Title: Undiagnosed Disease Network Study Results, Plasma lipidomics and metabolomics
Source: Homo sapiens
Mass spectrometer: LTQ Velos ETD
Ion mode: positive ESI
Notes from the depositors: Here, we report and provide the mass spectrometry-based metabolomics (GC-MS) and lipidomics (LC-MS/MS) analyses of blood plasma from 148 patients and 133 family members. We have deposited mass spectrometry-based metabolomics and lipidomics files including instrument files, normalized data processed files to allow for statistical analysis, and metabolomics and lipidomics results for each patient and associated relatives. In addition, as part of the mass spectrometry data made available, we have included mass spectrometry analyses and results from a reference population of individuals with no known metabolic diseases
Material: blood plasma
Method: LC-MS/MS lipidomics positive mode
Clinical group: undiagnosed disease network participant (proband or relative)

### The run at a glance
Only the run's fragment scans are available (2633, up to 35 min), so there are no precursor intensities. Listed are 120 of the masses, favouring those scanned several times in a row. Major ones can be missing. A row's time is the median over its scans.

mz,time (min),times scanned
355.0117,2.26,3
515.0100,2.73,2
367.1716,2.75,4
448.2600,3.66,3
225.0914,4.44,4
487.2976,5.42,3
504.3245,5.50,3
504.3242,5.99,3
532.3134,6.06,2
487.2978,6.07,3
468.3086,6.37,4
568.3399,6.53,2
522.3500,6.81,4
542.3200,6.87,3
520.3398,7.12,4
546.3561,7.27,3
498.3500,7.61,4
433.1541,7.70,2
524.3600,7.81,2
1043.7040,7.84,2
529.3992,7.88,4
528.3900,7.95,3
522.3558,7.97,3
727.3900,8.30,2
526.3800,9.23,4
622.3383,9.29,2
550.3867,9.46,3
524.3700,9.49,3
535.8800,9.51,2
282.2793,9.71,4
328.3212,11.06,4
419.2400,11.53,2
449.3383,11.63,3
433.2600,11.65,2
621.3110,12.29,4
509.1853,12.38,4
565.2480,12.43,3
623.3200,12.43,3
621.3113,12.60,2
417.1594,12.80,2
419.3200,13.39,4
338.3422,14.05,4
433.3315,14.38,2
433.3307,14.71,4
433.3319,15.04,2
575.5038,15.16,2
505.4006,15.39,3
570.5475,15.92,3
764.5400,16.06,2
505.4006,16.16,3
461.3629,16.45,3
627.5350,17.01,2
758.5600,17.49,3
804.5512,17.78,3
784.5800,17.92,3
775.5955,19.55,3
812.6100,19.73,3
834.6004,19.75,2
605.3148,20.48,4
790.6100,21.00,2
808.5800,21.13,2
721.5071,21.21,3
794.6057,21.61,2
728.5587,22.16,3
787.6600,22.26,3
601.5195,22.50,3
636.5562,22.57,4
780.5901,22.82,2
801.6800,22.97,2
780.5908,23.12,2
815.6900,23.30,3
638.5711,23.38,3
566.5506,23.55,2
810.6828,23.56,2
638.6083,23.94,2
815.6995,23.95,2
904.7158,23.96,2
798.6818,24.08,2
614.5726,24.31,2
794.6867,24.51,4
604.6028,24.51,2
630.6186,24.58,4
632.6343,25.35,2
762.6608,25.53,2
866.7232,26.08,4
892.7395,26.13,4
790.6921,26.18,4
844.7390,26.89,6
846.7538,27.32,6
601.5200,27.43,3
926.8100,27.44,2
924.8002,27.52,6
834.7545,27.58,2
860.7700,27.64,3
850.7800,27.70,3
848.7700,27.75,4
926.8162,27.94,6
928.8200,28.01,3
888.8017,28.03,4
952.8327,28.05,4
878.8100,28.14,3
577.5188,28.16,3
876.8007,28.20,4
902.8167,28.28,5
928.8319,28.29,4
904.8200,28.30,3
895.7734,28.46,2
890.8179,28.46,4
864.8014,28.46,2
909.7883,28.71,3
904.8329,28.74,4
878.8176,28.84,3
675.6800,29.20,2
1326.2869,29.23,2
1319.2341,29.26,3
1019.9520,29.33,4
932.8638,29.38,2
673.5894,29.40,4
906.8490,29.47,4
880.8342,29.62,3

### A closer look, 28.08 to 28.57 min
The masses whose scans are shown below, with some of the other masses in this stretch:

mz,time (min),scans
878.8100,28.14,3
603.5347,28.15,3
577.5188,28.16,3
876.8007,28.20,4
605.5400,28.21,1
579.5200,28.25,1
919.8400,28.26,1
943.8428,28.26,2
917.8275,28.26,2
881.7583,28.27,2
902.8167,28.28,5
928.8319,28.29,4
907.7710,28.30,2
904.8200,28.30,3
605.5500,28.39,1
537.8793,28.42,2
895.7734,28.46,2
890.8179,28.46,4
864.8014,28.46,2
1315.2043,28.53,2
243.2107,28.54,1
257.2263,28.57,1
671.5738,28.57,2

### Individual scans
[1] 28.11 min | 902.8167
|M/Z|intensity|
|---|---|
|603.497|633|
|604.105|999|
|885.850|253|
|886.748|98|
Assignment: Ion formula C57H108NO6+; adduct and structure open. Some main peaks are unassigned, so the spectrum may be mixed.

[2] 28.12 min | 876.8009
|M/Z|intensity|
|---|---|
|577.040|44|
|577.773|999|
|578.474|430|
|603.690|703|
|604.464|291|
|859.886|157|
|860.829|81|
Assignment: Ion formula probably C55H106NO6+. This scan alone may not settle the call.

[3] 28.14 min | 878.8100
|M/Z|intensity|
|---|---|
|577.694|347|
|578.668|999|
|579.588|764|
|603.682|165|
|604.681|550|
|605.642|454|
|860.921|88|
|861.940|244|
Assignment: Ion formula probably C55H106NO6+. The selected precursor is its M+2 isotope peak.

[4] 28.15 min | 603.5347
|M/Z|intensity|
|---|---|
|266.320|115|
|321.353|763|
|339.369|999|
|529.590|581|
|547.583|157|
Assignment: Ion formula probably C39H71O4+.

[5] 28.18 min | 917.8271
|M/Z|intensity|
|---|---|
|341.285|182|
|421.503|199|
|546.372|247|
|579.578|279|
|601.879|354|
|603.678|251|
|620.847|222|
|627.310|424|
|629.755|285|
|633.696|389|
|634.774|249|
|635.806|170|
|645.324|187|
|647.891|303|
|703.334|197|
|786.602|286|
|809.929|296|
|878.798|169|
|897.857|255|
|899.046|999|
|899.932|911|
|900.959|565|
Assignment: Ion formula probably C57H109N2O6+. This ion alone may not settle the call. Some main peaks are unassigned, so the spectrum may be mixed.

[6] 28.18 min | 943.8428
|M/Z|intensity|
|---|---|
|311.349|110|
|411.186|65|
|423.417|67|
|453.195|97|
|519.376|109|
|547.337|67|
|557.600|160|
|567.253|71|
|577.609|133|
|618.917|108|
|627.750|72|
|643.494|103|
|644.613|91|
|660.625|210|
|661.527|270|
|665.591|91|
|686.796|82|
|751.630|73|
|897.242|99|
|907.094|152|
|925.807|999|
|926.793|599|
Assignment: Ion formula probably C59H111N2O6+. This ion alone may not settle the call.

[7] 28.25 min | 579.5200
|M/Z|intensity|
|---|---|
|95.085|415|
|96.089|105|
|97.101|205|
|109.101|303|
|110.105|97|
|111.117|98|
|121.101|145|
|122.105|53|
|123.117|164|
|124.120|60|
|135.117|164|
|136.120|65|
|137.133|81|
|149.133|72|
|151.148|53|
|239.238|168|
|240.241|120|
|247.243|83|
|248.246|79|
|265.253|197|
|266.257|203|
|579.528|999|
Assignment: By mass alone: 151.148 C11H19+, 149.133 C11H17+, 137.133 C10H17+, 135.117 C10H15+, 123.117 C9H15+, 121.101 C9H13+, 111.117 C8H15+, 109.101 C8H13+, 97.101 C7H13+, 95.085 C7H11+. Formula: undetermined. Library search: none.

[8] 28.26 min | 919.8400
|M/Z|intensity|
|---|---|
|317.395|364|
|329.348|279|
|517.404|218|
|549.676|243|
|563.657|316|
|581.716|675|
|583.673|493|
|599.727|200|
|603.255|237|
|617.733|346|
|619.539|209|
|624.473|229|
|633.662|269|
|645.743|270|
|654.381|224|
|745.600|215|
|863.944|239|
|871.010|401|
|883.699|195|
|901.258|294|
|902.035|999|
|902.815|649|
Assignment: Ion formula probably C57H111N2O6+. This ion alone may not settle the call.

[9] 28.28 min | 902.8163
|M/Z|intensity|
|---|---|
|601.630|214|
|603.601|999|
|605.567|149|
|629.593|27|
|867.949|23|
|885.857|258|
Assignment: Ion formula probably C57H108NO6+.

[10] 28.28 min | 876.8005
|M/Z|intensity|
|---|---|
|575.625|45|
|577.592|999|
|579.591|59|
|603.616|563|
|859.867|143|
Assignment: Ion formula probably C55H106NO6+.
Peak formulas, by exact mass: 577.592 C39H77O2+

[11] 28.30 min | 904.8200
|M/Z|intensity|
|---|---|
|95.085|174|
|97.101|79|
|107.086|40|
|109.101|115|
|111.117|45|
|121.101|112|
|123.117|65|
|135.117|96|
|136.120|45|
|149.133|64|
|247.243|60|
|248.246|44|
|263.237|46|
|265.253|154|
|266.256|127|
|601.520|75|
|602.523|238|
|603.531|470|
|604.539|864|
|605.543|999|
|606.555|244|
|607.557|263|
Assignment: Ion formula probably C57H108NO6+. The selected precursor is its M+2 isotope peak.

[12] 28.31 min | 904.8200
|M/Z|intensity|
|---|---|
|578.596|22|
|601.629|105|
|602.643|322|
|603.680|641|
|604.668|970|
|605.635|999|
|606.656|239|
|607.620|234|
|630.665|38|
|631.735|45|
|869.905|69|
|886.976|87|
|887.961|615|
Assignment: Ion formula probably C57H108NO6+. The selected precursor is its M+2 isotope peak.

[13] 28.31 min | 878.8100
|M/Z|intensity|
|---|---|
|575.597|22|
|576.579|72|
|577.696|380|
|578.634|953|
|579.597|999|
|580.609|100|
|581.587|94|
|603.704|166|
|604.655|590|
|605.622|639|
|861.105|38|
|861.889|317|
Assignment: Ion formula probably C55H106NO6+. The selected precursor is its M+2 isotope peak. Estimated probability 0.52.

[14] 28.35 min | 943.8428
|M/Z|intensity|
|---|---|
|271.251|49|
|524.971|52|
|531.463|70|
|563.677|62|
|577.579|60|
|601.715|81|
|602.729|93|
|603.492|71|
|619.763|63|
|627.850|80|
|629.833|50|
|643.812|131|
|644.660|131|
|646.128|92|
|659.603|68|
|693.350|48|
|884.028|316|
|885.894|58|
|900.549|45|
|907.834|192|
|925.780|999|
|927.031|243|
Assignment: Ion formula probably C59H111N2O6+. This ion alone may not settle the call.

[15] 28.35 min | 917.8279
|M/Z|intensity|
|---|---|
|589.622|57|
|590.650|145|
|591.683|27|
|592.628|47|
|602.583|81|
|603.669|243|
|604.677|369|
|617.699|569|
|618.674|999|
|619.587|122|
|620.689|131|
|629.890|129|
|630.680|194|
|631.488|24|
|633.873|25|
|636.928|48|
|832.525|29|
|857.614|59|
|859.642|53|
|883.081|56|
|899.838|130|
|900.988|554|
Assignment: Ion formula C57H109N2O6+; adduct and structure open. This ion alone may not settle the call.

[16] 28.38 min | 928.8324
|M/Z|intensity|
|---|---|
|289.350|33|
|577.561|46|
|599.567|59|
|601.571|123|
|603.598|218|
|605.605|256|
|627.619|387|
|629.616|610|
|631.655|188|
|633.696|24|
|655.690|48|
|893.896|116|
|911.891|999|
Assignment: Ion formula probably C59H110NO6+.

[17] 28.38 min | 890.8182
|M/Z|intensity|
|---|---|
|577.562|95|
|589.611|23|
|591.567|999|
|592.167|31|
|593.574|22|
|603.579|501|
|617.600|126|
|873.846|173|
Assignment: Ion formula probably C56H108NO6+.

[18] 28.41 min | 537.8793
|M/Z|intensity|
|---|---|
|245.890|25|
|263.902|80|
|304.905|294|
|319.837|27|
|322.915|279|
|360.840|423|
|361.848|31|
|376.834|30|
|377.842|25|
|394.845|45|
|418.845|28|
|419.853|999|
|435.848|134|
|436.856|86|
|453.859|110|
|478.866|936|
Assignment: Reads as inorganic or metal-containing ion. Estimated probability 0.80.

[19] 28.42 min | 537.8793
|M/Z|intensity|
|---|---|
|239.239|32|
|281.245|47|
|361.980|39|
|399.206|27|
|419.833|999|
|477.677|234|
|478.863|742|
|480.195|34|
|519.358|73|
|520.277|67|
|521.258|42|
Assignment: Reads as inorganic or metal-containing ion. Estimated probability 0.80.

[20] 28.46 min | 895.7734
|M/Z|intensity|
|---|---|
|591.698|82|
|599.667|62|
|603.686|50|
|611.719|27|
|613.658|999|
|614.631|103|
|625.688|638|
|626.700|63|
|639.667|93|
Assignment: Ion formula C56H104NaO6+; adduct and structure open. This scan alone may not settle the call.

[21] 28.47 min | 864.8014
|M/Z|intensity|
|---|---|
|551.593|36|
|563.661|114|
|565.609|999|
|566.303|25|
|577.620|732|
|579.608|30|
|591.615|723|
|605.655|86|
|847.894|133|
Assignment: Ion formula C54H106NO6+; adduct and structure open. This scan alone may not settle the call.

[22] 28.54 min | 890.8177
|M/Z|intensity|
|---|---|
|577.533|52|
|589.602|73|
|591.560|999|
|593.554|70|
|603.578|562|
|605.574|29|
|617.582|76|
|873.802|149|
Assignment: Ion formula probably C56H108NO6+. Estimated probability 0.64.

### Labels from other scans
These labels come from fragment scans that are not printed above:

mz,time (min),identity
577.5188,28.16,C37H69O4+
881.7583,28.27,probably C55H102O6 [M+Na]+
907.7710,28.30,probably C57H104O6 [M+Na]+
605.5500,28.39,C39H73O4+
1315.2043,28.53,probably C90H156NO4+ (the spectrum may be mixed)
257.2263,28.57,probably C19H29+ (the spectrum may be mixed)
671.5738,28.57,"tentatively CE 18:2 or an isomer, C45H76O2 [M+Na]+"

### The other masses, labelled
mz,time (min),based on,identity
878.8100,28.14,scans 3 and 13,perhaps an isotope peak of C55H106NO6+
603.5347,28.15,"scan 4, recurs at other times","tentatively C39H71O4+ (perhaps background, or a peak's tail)"
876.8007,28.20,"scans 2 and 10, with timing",probably [M+NH4]+ of the molecule that gives 881.7583 (C55H102O6)
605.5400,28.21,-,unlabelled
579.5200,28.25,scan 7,unlabelled
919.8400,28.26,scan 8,tentatively C57H111N2O6+
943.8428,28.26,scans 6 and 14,tentatively C59H111N2O6+
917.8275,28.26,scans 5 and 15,tentatively C57H109N2O6+ (the spectrum may be mixed)
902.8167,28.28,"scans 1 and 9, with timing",probably [M+NH4]+ of the molecule that gives 907.7710 (C57H104O6)
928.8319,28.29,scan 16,tentatively C59H110NO6+
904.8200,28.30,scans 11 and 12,perhaps an isotope peak of C57H108NO6+
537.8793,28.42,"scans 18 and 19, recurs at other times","probably an inorganic or metal-containing ion (perhaps background, or a peak's tail)"
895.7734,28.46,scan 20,probably C56H104NaO6+
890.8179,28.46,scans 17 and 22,tentatively C56H108NO6+
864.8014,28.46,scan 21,probably C54H106NO6+
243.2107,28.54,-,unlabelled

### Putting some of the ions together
- At 28.27 min, 2 masses probably come from one molecule, C55H102O6: 881.7583 [M+Na]+ and 876.8007 [M+NH4]+.
- At 28.30 min, 2 masses probably come from one molecule, C57H104O6: 907.7710 [M+Na]+ and 902.8167 [M+NH4]+.